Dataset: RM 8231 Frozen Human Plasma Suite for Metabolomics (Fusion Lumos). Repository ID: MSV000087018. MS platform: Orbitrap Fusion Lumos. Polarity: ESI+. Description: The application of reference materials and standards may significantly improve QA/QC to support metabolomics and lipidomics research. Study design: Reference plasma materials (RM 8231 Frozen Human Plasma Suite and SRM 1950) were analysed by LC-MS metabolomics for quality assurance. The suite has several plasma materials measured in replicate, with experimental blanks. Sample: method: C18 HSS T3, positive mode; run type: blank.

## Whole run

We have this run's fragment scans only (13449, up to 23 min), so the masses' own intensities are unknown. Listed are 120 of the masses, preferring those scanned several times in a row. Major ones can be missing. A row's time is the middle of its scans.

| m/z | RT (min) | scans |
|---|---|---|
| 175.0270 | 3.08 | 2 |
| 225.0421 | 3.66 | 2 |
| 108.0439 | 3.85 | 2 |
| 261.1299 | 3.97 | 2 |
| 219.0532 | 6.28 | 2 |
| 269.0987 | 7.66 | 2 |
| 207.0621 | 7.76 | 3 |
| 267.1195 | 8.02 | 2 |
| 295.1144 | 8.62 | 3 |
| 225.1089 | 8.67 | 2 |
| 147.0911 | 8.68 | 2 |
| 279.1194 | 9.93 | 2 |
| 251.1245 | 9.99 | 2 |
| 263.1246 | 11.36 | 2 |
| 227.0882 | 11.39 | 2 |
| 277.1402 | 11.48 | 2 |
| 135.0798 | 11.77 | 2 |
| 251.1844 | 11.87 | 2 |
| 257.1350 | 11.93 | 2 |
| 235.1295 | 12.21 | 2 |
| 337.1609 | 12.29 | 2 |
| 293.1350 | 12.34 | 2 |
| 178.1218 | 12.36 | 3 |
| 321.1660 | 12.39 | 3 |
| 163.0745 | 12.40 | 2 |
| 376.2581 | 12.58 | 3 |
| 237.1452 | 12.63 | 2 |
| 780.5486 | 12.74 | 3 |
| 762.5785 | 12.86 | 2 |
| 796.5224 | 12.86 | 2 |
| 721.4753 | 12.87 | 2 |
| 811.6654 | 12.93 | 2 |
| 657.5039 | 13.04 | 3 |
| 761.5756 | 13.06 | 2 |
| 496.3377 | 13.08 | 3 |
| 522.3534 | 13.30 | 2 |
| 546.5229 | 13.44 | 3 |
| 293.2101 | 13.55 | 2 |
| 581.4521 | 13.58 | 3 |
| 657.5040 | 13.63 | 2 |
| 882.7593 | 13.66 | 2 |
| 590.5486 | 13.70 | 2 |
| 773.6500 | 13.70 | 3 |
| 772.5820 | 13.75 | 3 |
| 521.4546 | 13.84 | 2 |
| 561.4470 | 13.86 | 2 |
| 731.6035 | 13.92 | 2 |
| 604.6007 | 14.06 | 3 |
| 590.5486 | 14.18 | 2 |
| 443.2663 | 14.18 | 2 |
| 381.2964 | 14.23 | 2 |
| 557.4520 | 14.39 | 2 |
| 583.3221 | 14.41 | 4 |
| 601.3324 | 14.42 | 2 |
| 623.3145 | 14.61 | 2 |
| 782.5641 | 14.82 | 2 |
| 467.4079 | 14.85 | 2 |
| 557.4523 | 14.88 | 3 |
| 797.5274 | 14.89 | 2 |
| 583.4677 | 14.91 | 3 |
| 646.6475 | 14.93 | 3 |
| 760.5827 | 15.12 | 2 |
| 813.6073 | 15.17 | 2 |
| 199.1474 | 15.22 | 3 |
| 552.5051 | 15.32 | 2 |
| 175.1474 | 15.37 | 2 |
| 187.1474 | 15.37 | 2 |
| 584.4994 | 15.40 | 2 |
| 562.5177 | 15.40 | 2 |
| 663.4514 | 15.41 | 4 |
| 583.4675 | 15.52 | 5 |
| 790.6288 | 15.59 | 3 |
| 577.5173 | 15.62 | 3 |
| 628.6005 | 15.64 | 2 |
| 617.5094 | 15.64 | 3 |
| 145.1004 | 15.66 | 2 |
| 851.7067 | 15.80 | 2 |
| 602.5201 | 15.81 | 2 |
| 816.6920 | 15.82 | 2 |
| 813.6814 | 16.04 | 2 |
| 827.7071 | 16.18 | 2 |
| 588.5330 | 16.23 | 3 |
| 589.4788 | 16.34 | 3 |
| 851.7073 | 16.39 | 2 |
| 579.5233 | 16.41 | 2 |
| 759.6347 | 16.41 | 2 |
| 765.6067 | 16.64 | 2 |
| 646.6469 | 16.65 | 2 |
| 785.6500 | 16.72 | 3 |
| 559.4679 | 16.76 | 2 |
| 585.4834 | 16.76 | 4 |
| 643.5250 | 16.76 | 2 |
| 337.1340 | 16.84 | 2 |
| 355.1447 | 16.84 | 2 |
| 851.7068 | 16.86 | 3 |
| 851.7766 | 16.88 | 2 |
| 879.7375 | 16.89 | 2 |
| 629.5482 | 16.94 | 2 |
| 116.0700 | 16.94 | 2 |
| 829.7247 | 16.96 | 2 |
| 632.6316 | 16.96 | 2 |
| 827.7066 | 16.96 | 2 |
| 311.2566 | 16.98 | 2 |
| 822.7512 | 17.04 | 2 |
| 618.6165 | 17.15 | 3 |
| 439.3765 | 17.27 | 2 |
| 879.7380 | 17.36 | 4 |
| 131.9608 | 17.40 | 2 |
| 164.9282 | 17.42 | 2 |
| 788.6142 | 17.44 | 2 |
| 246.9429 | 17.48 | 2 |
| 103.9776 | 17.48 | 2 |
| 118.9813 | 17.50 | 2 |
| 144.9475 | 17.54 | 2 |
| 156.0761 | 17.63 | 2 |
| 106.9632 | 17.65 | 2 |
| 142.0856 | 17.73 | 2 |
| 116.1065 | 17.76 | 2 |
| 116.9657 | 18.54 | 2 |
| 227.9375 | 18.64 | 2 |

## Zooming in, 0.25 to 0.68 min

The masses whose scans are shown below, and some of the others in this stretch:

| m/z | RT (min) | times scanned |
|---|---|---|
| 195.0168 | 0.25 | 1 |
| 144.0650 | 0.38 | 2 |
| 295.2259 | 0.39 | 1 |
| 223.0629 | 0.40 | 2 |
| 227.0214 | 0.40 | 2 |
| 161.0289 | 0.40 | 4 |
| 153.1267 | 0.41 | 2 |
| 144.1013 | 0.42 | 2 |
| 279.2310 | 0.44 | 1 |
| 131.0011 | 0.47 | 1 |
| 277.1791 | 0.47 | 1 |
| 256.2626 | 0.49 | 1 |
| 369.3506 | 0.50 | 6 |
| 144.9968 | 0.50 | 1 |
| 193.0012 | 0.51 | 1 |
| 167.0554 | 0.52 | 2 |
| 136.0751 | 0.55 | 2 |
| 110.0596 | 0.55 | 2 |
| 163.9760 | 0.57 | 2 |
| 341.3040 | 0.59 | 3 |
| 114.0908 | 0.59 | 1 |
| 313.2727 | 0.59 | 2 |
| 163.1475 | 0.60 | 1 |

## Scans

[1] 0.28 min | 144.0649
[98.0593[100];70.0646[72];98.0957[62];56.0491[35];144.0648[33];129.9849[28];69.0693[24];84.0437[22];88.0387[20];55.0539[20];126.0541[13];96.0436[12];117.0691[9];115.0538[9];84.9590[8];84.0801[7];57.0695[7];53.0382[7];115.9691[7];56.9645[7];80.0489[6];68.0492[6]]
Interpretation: Composition C6H10NO3+; not identified further.
Peaks: m/z 53.0382 C4H5+ loss of C2H5NO3; m/z 55.0539 C4H7+ loss of C2H3NO3; m/z 56.0491 C3H6N+ loss of C3H4O3; m/z 57.0695 C4H9+ loss of C2HNO3; m/z 68.0492 C4H6N+ loss of C2H4O3; m/z 69.0693 C5H9+ loss of CHNO3; m/z 70.0646 C4H8N+ loss of C2H2O3; m/z 80.0489 C5H6N+ loss of CH2O2 + H2O; m/z 84.0437 C4H6NO+ loss of C2H4O2; m/z 88.0387 C3H6NO2+ loss of C3H4O; m/z 96.0436 C5H6NO+ loss of CH4O2; m/z 98.0593 C5H8NO+ loss of CH2O2; m/z 126.0541 C6H8NO2+ loss of H2O; m/z 144.0648 precursor

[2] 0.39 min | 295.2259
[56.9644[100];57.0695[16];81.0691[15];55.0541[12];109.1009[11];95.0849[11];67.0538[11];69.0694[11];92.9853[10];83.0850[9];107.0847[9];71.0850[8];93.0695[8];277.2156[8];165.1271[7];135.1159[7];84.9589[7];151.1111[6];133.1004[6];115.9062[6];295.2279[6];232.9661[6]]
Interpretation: Composition C18H31O3+; not identified further.

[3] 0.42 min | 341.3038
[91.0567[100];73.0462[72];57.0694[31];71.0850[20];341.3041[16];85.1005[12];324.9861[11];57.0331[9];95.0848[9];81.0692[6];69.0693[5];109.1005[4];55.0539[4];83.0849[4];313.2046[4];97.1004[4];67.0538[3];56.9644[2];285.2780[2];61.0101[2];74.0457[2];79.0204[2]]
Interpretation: Composition C21H41O3+; not identified further. A better scan would help confirm this. Some main peaks are unassigned, so the spectrum may be mixed.

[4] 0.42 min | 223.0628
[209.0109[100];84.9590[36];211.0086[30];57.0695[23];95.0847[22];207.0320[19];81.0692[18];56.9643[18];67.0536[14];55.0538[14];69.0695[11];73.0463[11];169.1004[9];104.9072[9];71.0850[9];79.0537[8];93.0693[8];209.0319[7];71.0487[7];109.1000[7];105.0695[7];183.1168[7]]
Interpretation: Low-mass fragments fit 105.0695 C8H9+, 95.0847 C7H11+, 93.0693 C7H9+, 81.0692 C6H9+, 79.0537 C6H7+, 71.0850 C5H11+, 71.0487 C4H7O+, 69.0695 C5H9+, 67.0536 C5H7+, 57.0695 C4H9+, 55.0538 C4H7+.

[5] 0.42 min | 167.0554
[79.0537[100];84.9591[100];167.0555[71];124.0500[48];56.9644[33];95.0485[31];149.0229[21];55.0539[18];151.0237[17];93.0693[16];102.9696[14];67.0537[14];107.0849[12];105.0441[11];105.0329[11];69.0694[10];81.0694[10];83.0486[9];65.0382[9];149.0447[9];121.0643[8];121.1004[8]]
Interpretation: Tentative composition C6H7N4O2+. The call may need more than this one scan.

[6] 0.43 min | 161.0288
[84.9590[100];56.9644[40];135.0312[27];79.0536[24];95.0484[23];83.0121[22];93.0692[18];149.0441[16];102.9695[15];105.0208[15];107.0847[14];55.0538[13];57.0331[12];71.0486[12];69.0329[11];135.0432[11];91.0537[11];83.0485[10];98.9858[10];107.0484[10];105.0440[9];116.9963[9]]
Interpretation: Unknown.

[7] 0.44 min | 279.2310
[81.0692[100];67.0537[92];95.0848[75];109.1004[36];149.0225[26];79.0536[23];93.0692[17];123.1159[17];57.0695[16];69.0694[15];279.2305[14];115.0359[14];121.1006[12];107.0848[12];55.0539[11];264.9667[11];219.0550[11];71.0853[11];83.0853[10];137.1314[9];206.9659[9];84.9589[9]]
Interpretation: Composition C18H31O2+; not identified further.
Peaks: m/z 55.0539 C4H7+; m/z 57.0695 C4H9+; m/z 67.0537 C5H7+; m/z 69.0694 C5H9+; m/z 71.0853 C5H11+; m/z 79.0536 C6H7+; m/z 81.0692 C6H9+ loss of C12H22O2; m/z 83.0853 C6H11+ loss of C12H20O2; m/z 93.0692 C7H9+ loss of C11H22O2; m/z 95.0848 C7H11+ loss of C11H20O2; m/z 107.0848 C8H11+ loss of C10H20O2; m/z 109.1004 C8H13+ loss of C10H18O2; m/z 121.1006 C9H13+ loss of C9H18O2; m/z 123.1159 C9H15+ loss of C9H16O2; m/z 137.1314 C10H17+ loss of C8H14O2; m/z 279.2305 precursor

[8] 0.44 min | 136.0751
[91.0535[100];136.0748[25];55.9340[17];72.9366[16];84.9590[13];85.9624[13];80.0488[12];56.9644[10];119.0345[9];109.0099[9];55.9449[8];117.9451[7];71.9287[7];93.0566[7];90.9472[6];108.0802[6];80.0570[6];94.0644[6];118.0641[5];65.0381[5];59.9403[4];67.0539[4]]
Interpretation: Composition C8H10NO+; not identified further. This ion alone may not settle the call.
Peaks: m/z 65.0381 C5H5+ loss of C3H5NO; m/z 67.0539 C5H7+ loss of C3H3NO; m/z 80.0488 C5H6N+ loss of C3H4O; m/z 91.0535 C7H7+ loss of CH3NO; m/z 94.0644 C6H8N+ loss of C2H2O; m/z 108.0802 C7H10N+ loss of CO; m/z 118.0641 C8H8N+ loss of H2O; m/z 136.0748 precursor

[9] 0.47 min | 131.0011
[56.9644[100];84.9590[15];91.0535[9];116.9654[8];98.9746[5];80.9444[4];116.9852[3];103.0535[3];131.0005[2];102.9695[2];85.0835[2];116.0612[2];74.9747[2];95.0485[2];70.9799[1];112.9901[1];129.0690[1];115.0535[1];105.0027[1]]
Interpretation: Reads as calcium adduct ion (CaC3H7O3+).

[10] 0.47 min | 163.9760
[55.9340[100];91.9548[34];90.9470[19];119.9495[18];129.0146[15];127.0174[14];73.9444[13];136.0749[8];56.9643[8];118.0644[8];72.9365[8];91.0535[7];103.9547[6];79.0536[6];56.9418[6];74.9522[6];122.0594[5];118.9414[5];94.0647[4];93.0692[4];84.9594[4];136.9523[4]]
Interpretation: Likely inorganic or metal-containing ion.

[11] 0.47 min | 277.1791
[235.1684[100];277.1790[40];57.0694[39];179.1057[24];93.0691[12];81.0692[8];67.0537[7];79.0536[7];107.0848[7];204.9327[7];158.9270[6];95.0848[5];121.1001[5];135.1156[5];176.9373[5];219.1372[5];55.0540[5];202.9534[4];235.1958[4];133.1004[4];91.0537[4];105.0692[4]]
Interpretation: Composition C17H25O3+; not identified further.
Peaks: m/z 55.0540 C4H7+; m/z 57.0694 C4H9+; m/z 67.0537 C5H7+; m/z 79.0536 C6H7+ loss of C11H18O3; m/z 81.0692 C6H9+ loss of C11H16O3; m/z 91.0537 C7H7+ loss of C10H18O3; m/z 93.0691 C7H9+ loss of C10H16O3; m/z 95.0848 C7H11+ loss of C10H14O3; m/z 107.0848 C8H11+ loss of C9H14O3; m/z 121.1001 C9H13+ loss of C8H12O3; m/z 133.1004 C10H13+ loss of C7H12O3; m/z 135.1156 C10H15+ loss of C7H10O3; m/z 179.1057 C11H15O2+ loss of C6H10O; m/z 219.1372 C14H19O2+ loss of C3H6O; m/z 235.1684 C15H23O2+ loss of C2H2O; m/z 277.1790 precursor

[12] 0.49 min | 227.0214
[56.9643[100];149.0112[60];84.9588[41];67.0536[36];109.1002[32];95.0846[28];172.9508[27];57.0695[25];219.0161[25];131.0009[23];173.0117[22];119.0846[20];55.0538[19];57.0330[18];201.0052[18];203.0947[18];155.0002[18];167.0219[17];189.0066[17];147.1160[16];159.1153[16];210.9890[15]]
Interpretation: Reads as calcium adduct ion (CaC8H11O5+).

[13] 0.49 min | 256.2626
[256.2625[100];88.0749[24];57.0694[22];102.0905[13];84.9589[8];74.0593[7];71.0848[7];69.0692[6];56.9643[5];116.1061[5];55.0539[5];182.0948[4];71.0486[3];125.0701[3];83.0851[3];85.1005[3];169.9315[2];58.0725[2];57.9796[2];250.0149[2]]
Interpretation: Likely Palmitamide, CCCCCCCCCCCCCCCC(N)=O or a close isomer (C16H33NO, [M+H]+).
Peaks: m/z 55.0539 C4H7+; m/z 57.0694 C4H9+ loss of C12H25NO; m/z 69.0692 C5H9+ loss of C11H25NO; m/z 71.0486 C4H7O+ loss of C12H27N; m/z 71.0848 C5H11+ loss of C11H23NO; m/z 74.0593 C3H8NO+ loss of C13H26; m/z 83.0851 C6H11+ loss of C10H23NO; m/z 85.1005 C6H13+ loss of C10H21NO; m/z 88.0749 C4H10NO+ loss of C12H24; m/z 102.0905 C5H12NO+ loss of C11H22; m/z 116.1061 C6H14NO+ loss of C10H20; m/z 256.2625 precursor
Possible structures for C16H33NO [M+H]+ (probability): Palmitamide, CCCCCCCCCCCCCCCC(N)=O: 0.45; something else: 0.55

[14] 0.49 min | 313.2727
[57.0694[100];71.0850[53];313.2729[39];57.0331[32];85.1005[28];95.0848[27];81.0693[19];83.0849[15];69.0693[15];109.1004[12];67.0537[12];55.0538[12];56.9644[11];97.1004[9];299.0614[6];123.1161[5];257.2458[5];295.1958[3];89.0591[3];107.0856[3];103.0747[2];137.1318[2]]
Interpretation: [M+H-H2O]+ of MG 16:0, C19H38O4.
Peaks: m/z 55.0538 C4H7+; m/z 57.0331 C3H5O+; m/z 57.0694 C4H9+; m/z 67.0537 C5H7+; m/z 69.0693 C5H9+; m/z 71.0850 C5H11+; m/z 81.0693 C6H9+; m/z 83.0849 C6H11+; m/z 85.1005 C6H13+; m/z 95.0848 C7H11+; m/z 97.1004 C7H13+; m/z 109.1004 C8H13+; m/z 123.1161 C9H15+ loss of C10H22O3; m/z 257.2458 C16H33O2+ loss of C3H4O; m/z 313.2729 precursor

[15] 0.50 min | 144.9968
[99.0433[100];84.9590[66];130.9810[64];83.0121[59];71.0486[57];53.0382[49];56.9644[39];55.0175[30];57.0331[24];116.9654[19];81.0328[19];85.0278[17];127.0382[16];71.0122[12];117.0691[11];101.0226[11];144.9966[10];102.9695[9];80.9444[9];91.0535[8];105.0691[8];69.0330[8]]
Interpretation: Likely inorganic or metal-containing ion. A better scan would help confirm this.

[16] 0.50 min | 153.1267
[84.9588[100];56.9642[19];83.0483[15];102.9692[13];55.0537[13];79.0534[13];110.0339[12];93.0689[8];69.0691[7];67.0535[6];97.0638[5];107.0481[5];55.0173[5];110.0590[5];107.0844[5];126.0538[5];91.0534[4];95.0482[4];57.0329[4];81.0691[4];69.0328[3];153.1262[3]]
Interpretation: Likely formula C10H16O ([M+H]+, ion C10H17O+). Some main peaks are unassigned, so the spectrum may be mixed.

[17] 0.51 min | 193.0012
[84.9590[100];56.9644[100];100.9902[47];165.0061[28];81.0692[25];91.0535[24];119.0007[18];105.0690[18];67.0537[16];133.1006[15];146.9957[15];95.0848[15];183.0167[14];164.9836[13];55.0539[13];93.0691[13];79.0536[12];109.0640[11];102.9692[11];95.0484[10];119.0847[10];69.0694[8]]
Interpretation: Reads as calcium adduct ion (CaC4H9O6+).

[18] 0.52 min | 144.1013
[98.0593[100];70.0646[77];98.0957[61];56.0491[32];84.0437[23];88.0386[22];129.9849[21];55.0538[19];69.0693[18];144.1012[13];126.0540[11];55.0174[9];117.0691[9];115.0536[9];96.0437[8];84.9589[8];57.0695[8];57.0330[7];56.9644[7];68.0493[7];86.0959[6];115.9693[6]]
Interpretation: Composition C7H14NO2+; not identified further.
Peaks: m/z 55.0174 C3H3O+ loss of C4H11NO; m/z 55.0538 C4H7+ loss of C3H7NO2; m/z 56.0491 C3H6N+ loss of C4H8O2; m/z 57.0330 C3H5O+ loss of C4H9NO; m/z 57.0695 C4H9+ loss of C3H5NO2; m/z 68.0493 C4H6N+ loss of C3H8O2; m/z 69.0693 C5H9+ loss of C2H5NO2; m/z 70.0646 C4H8N+ loss of C3H6O2; m/z 84.0437 C4H6NO+ loss of C3H8O; m/z 86.0959 C5H12N+ loss of C2H2O2; m/z 88.0386 C3H6NO2+ loss of C4H8; m/z 96.0437 C5H6NO+; m/z 98.0593 C5H8NO+ loss of C2H6O; m/z 98.0957 C6H12N+ loss of CH2O2; m/z 144.1012 precursor

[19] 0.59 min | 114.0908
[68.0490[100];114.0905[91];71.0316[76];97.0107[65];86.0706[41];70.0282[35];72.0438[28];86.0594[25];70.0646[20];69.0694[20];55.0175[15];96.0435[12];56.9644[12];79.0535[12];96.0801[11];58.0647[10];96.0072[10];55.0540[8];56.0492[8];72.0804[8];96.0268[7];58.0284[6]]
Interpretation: Composition C6H12NO+; not identified further. Possibly formed in the source.
Peaks: m/z 55.0175 C3H3O+ loss of C3H9N; m/z 55.0540 C4H7+ loss of C2H5NO; m/z 56.0492 C3H6N+ loss of C3H6O; m/z 58.0284 C2H4NO+ loss of C4H8; m/z 58.0647 C3H8N+ loss of C3H4O; m/z 68.0490 C4H6N+ loss of C2H6O; m/z 69.0694 C5H9+ loss of CH3NO; m/z 70.0282 C3H4NO+ loss of C3H8; m/z 70.0646 C4H8N+ loss of C2H4O; m/z 72.0438 C3H6NO+ loss of C3H6; m/z 72.0804 C4H10N+ loss of C2H2O; m/z 79.0535 C6H7+ loss of H2O + NH3; m/z 86.0594 C4H8NO+ loss of C2H4; m/z 96.0801 C6H10N+ loss of H2O; m/z 114.0905 precursor

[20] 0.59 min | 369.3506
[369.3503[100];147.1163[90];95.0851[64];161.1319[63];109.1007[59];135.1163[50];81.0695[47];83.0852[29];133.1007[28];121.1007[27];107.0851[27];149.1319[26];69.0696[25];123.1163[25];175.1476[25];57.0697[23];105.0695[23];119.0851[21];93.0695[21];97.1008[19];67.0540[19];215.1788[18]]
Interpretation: Composition C27H45+; not identified further. Likely class: Steroids and steroid derivatives.
Peaks: m/z 57.0697 C4H9+; m/z 67.0540 C5H7+; m/z 69.0696 C5H9+; m/z 81.0695 C6H9+; m/z 83.0852 C6H11+; m/z 93.0695 C7H9+; m/z 95.0851 C7H11+; m/z 97.1008 C7H13+; m/z 105.0695 C8H9+; m/z 107.0851 C8H11+; m/z 109.1007 C8H13+; m/z 119.0851 C9H11+; m/z 121.1007 C9H13+; m/z 123.1163 C9H15+; m/z 133.1007 C10H13+; m/z 135.1163 C10H15+; m/z 147.1163 C11H15+; m/z 149.1319 C11H17+; m/z 161.1319 C12H17+; m/z 175.1476 C13H19+ loss of C14H26; m/z 215.1788 C16H23+ loss of C11H22; m/z 369.3503 precursor
Possible structures (probability): Cholestan-3-One, CC(C)CCCC(C)C1CCC2C3CCC4CC(=O)CCC4(C)C3CCC12C as [M+H-H2O]+: 0.18; 5-beta-cholestan-3-beta,6-beta-diol, CC(C)CCCC(C)C1CCC2C3CC(O)C4CC(O)CCC4(C)C3CCC12C as [M+H-2H2O]+: 0.07; 5beta-cholestane-3alpha,7alpha-diol, CC(C)CCCC(C)C1CCC2C3C(O)CC4CC(O)CCC4(C)C3CCC12C as [M+H-2H2O]+: 0.06; 5alpha-Hydroxycholesterol, CC(C)CCCC(C)C1CCC2C3CCC4(O)CC(O)CCC4(C)C3CCC12C as [M+H-2H2O]+: 0.06; CC(C)CCCC(C)C1CCC2C3CCC4CC(O)CC(O)C4(C)C3CCC12C as [M+H-2H2O]+: 0.05; something else: 0.58

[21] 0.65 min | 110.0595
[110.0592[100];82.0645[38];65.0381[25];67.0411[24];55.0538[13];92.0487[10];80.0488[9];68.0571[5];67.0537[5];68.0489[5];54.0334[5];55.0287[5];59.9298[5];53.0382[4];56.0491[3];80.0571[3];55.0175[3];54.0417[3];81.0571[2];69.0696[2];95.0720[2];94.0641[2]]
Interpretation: Composition C6H8NO+; not identified further. Possibly formed in the source.
Peaks: m/z 53.0382 C4H5+ loss of C2H3NO; m/z 54.0334 C3H4N+ loss of C3H4O; m/z 55.0175 C3H3O+ loss of C3H5N; m/z 55.0538 C4H7+ loss of C2HNO; m/z 56.0491 C3H6N+ loss of C3H2O; m/z 65.0381 C5H5+ loss of CH3NO; m/z 67.0537 C5H7+ loss of HNCO; m/z 68.0489 C4H6N+ loss of C2H2O; m/z 80.0488 C5H6N+ loss of CH2O; m/z 82.0645 C5H8N+ loss of CO; m/z 92.0487 C6H6N+ loss of H2O; m/z 110.0592 precursor

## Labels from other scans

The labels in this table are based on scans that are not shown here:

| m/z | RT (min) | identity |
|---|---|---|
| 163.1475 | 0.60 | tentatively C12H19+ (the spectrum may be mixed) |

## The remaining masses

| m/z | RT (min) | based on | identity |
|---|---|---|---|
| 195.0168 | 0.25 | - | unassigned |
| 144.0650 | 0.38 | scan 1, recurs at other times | C6H10NO3+ (perhaps background, or a peak's tail) |
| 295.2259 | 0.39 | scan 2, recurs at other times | probably C18H31O3+ (perhaps background, or a peak's tail) |
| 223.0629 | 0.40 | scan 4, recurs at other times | unassigned (perhaps background, or a peak's tail) |
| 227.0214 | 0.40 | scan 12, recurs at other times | probably a calcium adduct ion (perhaps background, or a peak's tail) |
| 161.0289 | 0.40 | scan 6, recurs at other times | unassigned (perhaps background, or a peak's tail) |
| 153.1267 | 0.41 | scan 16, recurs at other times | probably C10H16O [M+H]+ (the spectrum may be mixed) (perhaps background, or a peak's tail) |
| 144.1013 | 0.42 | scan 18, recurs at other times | C7H14NO2+ (perhaps background, or a peak's tail) |
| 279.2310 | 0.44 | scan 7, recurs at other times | C18H31O2+ (perhaps background, or a peak's tail) |
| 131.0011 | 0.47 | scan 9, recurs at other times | probably a calcium adduct ion (perhaps background, or a peak's tail) |
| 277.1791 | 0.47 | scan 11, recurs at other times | C17H25O3+ (perhaps background, or a peak's tail) |
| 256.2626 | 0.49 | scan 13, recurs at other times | likely Palmitamide or an isomer, C16H33NO [M+H]+, usually a lab contaminant (perhaps background, or a peak's tail) |
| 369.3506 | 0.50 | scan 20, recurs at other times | C27H45+ (perhaps background, or a peak's tail) |
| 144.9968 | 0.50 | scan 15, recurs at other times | probably an inorganic or metal-containing ion (perhaps background, or a peak's tail) |
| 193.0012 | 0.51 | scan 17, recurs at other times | probably a calcium adduct ion (perhaps background, or a peak's tail) |
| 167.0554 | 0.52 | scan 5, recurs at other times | tentatively C6H7N4O2+ (perhaps background, or a peak's tail) |
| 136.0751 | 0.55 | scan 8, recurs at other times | probably C8H10NO+ (perhaps background, or a peak's tail) |
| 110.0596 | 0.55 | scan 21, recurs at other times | C6H8NO+ (perhaps background, or a peak's tail) |
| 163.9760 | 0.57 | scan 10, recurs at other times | probably an inorganic or metal-containing ion (perhaps background, or a peak's tail) |
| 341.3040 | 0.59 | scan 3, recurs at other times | probably C21H41O3+ (the spectrum may be mixed) (perhaps background, or a peak's tail) |
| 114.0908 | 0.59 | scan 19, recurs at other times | C6H12NO+ (perhaps background, or a peak's tail) |
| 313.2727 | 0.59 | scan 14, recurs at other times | MG 16:0, C19H38O4 [M+H-H2O]+ (perhaps background, or a peak's tail) |